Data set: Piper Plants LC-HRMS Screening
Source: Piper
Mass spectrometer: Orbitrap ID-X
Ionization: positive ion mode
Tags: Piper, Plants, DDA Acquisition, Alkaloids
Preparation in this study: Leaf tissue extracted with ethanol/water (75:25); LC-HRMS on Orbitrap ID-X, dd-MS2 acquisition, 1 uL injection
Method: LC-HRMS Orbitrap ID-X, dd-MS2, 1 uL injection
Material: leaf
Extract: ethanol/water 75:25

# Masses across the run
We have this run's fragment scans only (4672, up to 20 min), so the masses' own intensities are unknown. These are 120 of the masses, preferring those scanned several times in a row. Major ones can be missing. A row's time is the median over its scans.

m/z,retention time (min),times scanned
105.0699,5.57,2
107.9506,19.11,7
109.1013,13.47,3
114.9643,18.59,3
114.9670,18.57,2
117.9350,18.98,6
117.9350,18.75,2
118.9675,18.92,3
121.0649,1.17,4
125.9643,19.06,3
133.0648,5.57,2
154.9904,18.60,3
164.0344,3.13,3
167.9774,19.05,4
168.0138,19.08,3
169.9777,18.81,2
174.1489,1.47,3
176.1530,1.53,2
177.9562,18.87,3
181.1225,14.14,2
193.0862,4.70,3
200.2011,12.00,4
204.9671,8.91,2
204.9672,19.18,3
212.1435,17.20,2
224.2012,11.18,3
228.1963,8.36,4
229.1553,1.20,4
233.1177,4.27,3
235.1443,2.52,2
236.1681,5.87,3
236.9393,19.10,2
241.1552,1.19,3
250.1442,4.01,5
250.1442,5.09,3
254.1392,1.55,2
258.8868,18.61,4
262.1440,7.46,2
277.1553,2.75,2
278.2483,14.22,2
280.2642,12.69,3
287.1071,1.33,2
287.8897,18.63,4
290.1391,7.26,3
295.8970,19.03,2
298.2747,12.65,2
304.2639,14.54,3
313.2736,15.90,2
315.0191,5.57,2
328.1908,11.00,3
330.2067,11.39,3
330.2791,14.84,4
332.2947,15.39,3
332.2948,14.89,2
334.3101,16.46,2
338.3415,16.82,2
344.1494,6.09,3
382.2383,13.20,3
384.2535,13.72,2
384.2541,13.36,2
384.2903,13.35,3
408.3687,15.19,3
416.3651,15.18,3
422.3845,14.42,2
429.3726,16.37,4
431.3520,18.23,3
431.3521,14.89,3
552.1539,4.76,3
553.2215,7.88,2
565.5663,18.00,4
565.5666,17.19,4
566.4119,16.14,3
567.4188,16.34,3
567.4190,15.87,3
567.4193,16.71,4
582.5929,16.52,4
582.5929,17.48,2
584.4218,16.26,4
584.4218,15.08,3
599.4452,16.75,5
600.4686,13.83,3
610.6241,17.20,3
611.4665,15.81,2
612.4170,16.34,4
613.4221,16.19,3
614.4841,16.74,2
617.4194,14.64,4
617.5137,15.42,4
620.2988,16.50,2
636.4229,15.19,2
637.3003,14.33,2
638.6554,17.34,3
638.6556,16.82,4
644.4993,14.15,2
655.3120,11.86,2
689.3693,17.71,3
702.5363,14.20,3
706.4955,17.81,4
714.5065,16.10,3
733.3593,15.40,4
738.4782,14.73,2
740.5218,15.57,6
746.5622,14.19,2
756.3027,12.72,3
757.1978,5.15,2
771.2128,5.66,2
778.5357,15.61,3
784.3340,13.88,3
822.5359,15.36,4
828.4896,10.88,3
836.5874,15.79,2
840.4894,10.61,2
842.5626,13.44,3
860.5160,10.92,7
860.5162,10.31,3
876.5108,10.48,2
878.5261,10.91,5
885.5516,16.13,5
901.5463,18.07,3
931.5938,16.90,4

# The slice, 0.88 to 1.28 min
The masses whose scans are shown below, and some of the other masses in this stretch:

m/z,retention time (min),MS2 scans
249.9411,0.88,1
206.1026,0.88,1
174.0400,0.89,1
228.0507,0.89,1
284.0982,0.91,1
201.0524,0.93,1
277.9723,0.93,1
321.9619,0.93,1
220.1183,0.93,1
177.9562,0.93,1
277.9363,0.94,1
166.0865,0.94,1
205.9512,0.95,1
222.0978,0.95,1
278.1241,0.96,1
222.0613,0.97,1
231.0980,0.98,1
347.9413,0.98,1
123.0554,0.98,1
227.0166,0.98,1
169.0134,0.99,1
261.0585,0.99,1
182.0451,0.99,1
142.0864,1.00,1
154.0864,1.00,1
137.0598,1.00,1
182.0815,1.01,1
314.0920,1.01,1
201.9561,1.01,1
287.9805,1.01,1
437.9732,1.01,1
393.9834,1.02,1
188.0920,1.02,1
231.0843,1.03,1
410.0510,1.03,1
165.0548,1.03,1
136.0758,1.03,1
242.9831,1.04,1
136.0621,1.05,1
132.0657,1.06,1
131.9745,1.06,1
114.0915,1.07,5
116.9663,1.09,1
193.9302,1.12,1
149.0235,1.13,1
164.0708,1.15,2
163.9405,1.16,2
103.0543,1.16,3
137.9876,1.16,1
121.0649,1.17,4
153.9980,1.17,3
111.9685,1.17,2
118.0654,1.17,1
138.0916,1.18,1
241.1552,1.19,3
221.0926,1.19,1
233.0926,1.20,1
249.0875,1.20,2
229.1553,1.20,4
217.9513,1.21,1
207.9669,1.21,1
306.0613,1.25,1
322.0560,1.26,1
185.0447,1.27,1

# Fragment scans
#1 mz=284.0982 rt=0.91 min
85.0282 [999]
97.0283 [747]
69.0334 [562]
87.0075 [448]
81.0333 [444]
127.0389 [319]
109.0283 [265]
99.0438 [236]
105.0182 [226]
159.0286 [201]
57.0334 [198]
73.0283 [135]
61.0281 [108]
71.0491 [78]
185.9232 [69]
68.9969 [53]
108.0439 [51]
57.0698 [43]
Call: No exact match. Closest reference: Difructose anhydride III, OCC1OC2(COC3(CO)OC(CO)C(O)C3O2)C(O)C1O ([M+NH4]+ 342.1395), shifted by -58.0419 (-C3H6O). Ion C9H18NO9+, neutral C9H14O9. The formula is firmer than the structure.
Assigned peaks: 127.0389 C6H7O3+; 105.0182 C3H5O4+; 99.0438 C5H7O2+; 97.0283 C5H5O2+; 87.0075 C3H3O3+; 85.0282 C4H5O2+; 69.0334 C4H5O+; 68.9969 C3HO2+; 57.0334 C3H5O+

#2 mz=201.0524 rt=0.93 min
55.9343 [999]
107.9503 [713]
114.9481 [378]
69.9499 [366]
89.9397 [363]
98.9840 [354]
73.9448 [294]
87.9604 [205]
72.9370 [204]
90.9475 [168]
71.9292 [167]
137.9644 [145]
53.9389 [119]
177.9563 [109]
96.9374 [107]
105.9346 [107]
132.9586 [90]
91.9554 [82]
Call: Unknown.

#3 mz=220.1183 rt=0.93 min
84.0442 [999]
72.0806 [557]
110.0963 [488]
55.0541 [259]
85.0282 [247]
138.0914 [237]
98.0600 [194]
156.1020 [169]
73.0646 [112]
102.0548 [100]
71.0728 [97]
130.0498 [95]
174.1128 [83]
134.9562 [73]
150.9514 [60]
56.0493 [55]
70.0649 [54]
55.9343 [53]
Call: Likely formula C9H17NO5 ([M+H]+, ion C9H18NO5+). (p = 1.00). Likely class: Carboxylic acids and derivatives.
Assigned peaks: 174.1128 C8H16NO3+; 156.1020 C8H14NO2+; 138.0914 C8H12NO+; 130.0498 C5H8NO3+; 110.0963 C7H12N+; 102.0548 C4H8NO2+; 98.0600 C5H8NO+; 85.0282 C4H5O2+; 84.0442 C4H6NO+; 73.0646 C4H9O+; 72.0806 C4H10N+; 70.0649 C4H8N+; 56.0493 C3H6N+; 55.0541 C4H7+

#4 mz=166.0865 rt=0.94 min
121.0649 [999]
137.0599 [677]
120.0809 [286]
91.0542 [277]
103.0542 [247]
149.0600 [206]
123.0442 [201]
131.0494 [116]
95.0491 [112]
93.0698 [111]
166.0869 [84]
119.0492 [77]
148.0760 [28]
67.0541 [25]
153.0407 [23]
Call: The ion is C9H12NO2+. (p = 1.00). Likely class: Tetrahydroisoquinolines.
Assigned peaks: 166.0869 C9H12NO2+ (precursor); 149.0600 C9H9O2+; 137.0599 C8H9O2+; 131.0494 C9H7O+; 123.0442 C7H7O2+; 121.0649 C8H9O+; 120.0809 C8H10N+; 119.0492 C8H7O+; 103.0542 C8H7+; 95.0491 C6H7O+; 93.0698 C7H9+; 91.0542 C7H7+

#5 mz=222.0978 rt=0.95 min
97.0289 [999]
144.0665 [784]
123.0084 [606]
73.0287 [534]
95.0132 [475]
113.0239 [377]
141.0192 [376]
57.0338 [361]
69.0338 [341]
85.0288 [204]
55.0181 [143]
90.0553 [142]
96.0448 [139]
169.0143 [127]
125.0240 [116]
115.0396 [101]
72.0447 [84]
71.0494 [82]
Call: Best ion formula, uncertain: C8H16NO6+. (p = 0.83).
Assigned peaks: 125.0240 C6H5O3+; 115.0396 C5H7O3+; 113.0239 C5H5O3+; 97.0289 C5H5O2+; 96.0448 C5H6NO+; 95.0132 C5H3O2+; 90.0553 C3H8NO2+; 85.0288 C4H5O2+; 73.0287 C3H5O2+; 72.0447 C3H6NO+; 71.0494 C4H7O+; 69.0338 C4H5O+; 57.0338 C3H5O+; 55.0181 C3H3O+

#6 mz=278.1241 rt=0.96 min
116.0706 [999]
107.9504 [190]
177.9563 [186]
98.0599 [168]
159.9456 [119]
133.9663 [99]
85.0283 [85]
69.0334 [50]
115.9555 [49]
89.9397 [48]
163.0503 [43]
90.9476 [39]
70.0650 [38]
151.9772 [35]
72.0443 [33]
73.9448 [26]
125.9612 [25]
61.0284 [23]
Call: Formula candidates: C11H20NO7+ 0.17. Neutral losses: C6H10O5 to 116.0706, C6H12O6 to 98.0599. By mass alone: 116.0706 C5H10NO2+, 98.0599 C5H8NO+, 85.0283 C4H5O2+.

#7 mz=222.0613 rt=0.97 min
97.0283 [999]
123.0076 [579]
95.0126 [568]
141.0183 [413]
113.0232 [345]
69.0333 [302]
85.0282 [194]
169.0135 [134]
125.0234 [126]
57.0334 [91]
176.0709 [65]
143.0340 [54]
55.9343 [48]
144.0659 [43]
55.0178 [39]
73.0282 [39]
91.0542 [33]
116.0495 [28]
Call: Likely formula C7H8O7 ([M+NH4]+, ion C7H12NO7+). (p = 0.99).
Assigned peaks: 169.0135 C7H5O5+; 143.0340 C6H7O4+; 141.0183 C6H5O4+; 125.0234 C6H5O3+; 113.0232 C5H5O3+; 97.0283 C5H5O2+; 95.0126 C5H3O2+; 85.0282 C4H5O2+; 69.0333 C4H5O+; 57.0334 C3H5O+

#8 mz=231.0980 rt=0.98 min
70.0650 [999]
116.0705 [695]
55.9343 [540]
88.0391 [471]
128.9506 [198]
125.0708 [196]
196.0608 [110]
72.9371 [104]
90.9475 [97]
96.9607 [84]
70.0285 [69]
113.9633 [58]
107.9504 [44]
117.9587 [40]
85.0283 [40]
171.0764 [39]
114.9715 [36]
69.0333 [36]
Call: [M+H]+ of C9H14N2O5; a weak lead is Aspartyl-proline, NC(CC(=O)O)C(=O)N1CCCC1C(=O)O or something close to it. (p = 0.61). Likely class: Carboxylic acids and derivatives.
Assigned peaks: 196.0608 C9H10NO4+; 125.0708 C6H9N2O+; 116.0705 C5H10NO2+; 88.0391 C3H6NO2+; 85.0283 C4H5O2+; 70.0650 C4H8N+; 70.0285 C3H4NO+

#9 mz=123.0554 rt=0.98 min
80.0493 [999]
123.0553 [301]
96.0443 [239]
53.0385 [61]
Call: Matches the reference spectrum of Nicotinamide. Formula C6H6N2O, ion [M+H]+, structure NC(=O)c1cccnc1. (Organoheterocyclic compounds / Pyridines and derivatives).
Assigned peaks: 123.0553 C6H7N2O+ (precursor); 96.0443 C5H6NO+; 80.0493 C5H6N+; 53.0385 C4H5+

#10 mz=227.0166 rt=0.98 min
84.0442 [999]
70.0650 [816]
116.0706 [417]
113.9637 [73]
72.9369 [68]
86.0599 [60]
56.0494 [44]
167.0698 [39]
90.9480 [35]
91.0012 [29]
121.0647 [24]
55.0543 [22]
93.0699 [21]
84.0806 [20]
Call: Elutes with scan 7, and together they fit one molecule, C7H8O7, as [M+NH4]+ there and [M+Na]+ here. From this scan alone: Unknown.

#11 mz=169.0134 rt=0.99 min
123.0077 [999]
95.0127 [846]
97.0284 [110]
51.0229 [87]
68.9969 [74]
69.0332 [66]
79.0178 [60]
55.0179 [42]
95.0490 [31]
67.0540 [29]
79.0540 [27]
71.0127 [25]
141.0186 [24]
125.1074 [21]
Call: Elutes with scan 7, and together they fit one molecule, C7H8O7, as [M+NH4]+ there and [M+H-2H2O]+ here. That would make the ion C7H5O5+.
Assigned peaks: 97.0284 C5H5O2+; 95.0127 C5H3O2+; 79.0178 C5H3O+; 69.0332 C4H5O+; 68.9969 C3HO2+; 55.0179 C3H3O+; 51.0229 C4H3+

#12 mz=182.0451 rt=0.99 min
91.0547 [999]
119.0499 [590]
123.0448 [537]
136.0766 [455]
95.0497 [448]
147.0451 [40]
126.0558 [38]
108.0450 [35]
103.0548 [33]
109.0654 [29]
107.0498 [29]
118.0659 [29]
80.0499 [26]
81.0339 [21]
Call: The ion is C8H8NO4+. Another ion of the same compound would help confirm this. (p = 0.91).
Assigned peaks: 123.0448 C7H7O2+; 95.0497 C6H7O+; 91.0547 C7H7+

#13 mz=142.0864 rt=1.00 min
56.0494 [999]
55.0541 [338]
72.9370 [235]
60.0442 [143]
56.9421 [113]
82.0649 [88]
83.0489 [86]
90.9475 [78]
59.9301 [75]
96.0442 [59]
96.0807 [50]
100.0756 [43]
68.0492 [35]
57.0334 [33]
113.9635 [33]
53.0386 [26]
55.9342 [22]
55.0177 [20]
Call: The ion is C7H12NO2+. May be an in-source fragment. (p = 1.00).
Assigned peaks: 100.0756 C5H10NO+; 96.0807 C6H10N+; 96.0442 C5H6NO+; 83.0489 C5H7O+; 82.0649 C5H8N+; 60.0442 C2H6NO+; 56.0494 C3H6N+; 55.0541 C4H7+

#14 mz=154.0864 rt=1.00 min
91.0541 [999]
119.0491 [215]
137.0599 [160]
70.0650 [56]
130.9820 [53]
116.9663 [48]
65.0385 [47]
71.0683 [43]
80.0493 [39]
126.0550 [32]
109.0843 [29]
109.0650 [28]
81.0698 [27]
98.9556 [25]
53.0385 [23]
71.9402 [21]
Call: C8H11NO2, seen as [M+H]+. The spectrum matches Dopamine, NCCc1ccc(O)c(O)c1 (MSI level 2). Isomers are not excluded.
Assigned peaks: 137.0599 C8H9O2+; 119.0491 C8H7O+; 109.0650 C7H9O+; 91.0541 C7H7+ benzyl/tropylium; 81.0698 C6H9+; 65.0385 C5H5+

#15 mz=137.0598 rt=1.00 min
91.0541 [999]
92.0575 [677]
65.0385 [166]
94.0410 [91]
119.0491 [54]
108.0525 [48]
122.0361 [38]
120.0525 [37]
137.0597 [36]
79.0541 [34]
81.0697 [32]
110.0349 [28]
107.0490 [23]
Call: Elutes with scan 14, and together they fit one molecule, C8H11NO2, as [M+H]+ there and [M+H-NH3]+ here. That would make the ion C8H9O2+.
Assigned peaks: 137.0597 C8H9O2+ (precursor); 119.0491 C8H7O+; 91.0541 C7H7+; 65.0385 C5H5+

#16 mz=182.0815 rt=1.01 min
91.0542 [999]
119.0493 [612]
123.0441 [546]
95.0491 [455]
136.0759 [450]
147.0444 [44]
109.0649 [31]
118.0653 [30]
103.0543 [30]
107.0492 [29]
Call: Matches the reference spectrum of Tyrosine. Formula C9H11NO3, ion [M+H]+, structure C(N)(Cc1ccc(O)cc1)C(=O)O. Class: Organic acids and derivatives > Carboxylic acids and derivatives.
Assigned peaks: 136.0759 C8H10NO+ tyrosine immonium; 123.0441 C7H7O2+; 119.0493 C8H7O+; 95.0491 C6H7O+; 91.0542 C7H7+ benzyl/tropylium

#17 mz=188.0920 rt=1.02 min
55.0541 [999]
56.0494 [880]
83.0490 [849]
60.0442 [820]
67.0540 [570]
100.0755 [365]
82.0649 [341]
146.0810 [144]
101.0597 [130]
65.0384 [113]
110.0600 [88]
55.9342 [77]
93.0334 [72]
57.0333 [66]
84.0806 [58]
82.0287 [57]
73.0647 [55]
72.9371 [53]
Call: The ion is C8H14NO4+. (p = 1.00).
Assigned peaks: 146.0810 C6H12NO3+; 110.0600 C6H8NO+; 101.0597 C5H9O2+; 100.0755 C5H10NO+; 93.0334 C6H5O+; 84.0806 C5H10N+; 83.0490 C5H7O+; 82.0649 C5H8N+; 82.0287 C4H4NO+; 73.0647 C4H9O+; 67.0540 C5H7+; 65.0384 C5H5+; 60.0442 C2H6NO+; 57.0333 C3H5O+; 56.0494 C3H6N+; 55.0541 C4H7+

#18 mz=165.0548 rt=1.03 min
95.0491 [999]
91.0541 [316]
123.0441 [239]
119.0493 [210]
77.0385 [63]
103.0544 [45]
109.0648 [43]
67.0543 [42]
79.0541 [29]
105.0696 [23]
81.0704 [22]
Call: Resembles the [M+H-H2O]+ spectrum of Tropic acid (O=C(O)C(CO)c1ccccc1, m/z 149.0597); the precursor differs by +O. That gives C9H9O3+. Suggests an extra oxygen (hydroxylated or oxidized form). The formula is firmer than the structure.
Assigned peaks: 123.0441 C7H7O2+; 119.0493 C8H7O+; 109.0648 C7H9O+; 103.0544 C8H7+; 95.0491 C6H7O+; 91.0541 C7H7+; 79.0541 C6H7+; 77.0385 C6H5+

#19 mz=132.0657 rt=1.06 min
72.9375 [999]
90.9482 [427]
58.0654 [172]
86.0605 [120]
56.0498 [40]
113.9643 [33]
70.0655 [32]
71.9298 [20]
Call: Likely formula C5H9NO3 ([M+H]+, ion C5H10NO3+). Some main peaks are unassigned, so the spectrum may be mixed.

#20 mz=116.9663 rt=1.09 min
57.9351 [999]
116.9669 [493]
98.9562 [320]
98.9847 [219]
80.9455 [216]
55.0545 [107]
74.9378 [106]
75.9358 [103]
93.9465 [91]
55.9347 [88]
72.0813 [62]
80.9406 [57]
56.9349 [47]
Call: Likely inorganic or metal-containing ion. (p = 0.80)

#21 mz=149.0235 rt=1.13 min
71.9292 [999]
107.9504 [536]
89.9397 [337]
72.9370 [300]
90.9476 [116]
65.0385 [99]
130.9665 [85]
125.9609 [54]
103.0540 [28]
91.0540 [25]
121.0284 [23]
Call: Likely inorganic or metal-containing ion. (p = 0.80)

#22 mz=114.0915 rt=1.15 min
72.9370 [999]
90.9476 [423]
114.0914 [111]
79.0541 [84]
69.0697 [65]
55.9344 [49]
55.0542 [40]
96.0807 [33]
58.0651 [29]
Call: Best ion formula, uncertain: C6H12NO+. Some main peaks are unassigned, so the spectrum may be mixed.

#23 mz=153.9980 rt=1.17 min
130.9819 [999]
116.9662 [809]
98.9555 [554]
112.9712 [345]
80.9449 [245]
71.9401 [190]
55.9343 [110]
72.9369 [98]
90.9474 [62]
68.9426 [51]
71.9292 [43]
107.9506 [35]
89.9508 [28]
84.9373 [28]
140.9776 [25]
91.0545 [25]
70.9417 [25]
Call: Likely inorganic or metal-containing ion. (p = 0.80)

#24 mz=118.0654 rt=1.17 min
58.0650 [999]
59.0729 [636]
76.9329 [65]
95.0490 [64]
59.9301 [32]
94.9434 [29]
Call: The ion is C8H8N+.

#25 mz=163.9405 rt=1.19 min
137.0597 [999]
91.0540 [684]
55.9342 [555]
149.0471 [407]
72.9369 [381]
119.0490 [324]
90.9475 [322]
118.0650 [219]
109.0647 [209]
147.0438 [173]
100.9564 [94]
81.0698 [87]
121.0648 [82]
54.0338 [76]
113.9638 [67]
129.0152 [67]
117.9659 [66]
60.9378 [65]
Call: Likely inorganic or metal-containing ion. A better scan would help confirm this. (p = 0.78)

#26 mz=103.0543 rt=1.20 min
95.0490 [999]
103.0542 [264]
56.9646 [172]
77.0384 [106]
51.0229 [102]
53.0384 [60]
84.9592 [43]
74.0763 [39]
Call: The ion is C8H7+. A better scan would help confirm this. Some main peaks are unassigned, so the spectrum may be mixed.

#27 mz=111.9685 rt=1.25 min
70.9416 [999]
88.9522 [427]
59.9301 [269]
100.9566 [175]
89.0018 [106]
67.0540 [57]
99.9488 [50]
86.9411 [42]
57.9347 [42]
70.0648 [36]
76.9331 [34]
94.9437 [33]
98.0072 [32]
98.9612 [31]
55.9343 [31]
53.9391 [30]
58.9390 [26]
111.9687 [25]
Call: Likely inorganic or metal-containing ion. (p = 0.80)

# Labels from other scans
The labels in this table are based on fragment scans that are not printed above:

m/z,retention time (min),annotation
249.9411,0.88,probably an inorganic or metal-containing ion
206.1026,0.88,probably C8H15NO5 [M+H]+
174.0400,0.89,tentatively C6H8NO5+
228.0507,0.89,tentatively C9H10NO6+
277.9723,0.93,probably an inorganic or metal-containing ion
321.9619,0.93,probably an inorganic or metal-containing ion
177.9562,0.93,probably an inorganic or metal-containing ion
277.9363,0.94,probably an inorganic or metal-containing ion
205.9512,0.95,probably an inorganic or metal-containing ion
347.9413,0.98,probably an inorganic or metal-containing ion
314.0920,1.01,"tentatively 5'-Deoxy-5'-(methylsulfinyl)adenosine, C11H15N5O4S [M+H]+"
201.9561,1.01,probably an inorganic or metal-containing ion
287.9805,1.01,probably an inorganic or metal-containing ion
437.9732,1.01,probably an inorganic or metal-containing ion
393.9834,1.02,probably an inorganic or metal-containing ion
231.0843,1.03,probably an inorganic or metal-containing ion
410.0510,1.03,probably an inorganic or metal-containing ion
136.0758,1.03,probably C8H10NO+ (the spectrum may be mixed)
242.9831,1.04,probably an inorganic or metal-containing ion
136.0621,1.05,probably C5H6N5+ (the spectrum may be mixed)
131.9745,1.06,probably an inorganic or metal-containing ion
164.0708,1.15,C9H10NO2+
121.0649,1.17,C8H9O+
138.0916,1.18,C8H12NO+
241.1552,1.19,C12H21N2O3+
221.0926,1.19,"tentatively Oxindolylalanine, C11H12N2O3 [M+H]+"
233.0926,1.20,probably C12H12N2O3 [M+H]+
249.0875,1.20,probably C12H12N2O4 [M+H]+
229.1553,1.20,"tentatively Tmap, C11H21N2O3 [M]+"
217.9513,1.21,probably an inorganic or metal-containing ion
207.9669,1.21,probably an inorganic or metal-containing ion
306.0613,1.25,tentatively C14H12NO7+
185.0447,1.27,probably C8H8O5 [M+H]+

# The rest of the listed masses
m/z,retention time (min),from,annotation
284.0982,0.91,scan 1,probably C9H14O9 [M+NH4]+
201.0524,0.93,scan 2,unassigned
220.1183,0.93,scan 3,probably C9H17NO5 [M+H]+
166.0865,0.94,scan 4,C9H12NO2+
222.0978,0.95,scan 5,tentatively C8H16NO6+
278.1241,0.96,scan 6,unassigned
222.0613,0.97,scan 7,probably C7H8O7 [M+NH4]+
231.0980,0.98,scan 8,"tentatively Aspartyl-proline or an isomer, C9H14N2O5 [M+H]+"
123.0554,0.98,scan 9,"putatively Nicotinamide, C6H6N2O [M+H]+"
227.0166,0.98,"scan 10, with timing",probably [M+Na]+ of the molecule that gives 222.0613 (C7H8O7)
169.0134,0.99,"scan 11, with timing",probably [M+H-2H2O]+ of the molecule that gives 222.0613 (C7H8O7)
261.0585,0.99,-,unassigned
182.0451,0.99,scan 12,probably C8H8NO4+
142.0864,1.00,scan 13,C7H12NO2+
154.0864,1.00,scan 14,"putatively Dopamine, C8H11NO2 [M+H]+"
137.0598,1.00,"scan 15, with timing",probably [M+H-NH3]+ of the molecule that gives 154.0864 (putatively Dopamine)
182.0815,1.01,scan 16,"putatively Tyrosine, C9H11NO3 [M+H]+"
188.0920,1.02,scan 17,C8H14NO4+
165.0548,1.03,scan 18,C9H9O3+
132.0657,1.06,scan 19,probably C5H9NO3 [M+H]+ (the spectrum may be mixed)
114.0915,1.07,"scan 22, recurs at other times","tentatively C6H12NO+ (the spectrum may be mixed) (perhaps background, or a peak's tail)"
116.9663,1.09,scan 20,probably an inorganic or metal-containing ion
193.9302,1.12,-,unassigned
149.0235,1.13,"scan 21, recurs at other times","probably an inorganic or metal-containing ion (perhaps background, or a peak's tail)"
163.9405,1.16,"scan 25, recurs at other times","probably an inorganic or metal-containing ion (perhaps background, or a peak's tail)"
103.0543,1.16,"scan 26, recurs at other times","probably C8H7+ (the spectrum may be mixed) (perhaps background, or a peak's tail)"
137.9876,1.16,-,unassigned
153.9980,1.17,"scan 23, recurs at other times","probably an inorganic or metal-containing ion (perhaps background, or a peak's tail)"
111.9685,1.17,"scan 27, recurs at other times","probably an inorganic or metal-containing ion (perhaps background, or a peak's tail)"
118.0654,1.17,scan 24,probably C8H8N+
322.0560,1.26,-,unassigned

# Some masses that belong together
- At 0.97 min, 3 masses probably come from one molecule, C7H8O7: 222.0613 [M+NH4]+, 227.0166 [M+Na]+ and 169.0134 [M+H-2H2O]+.
- At 1.00 min, 2 masses probably come from one molecule, putatively Dopamine (C8H11NO2): 154.0864 [M+H]+ and 137.0598 [M+H-NH3]+.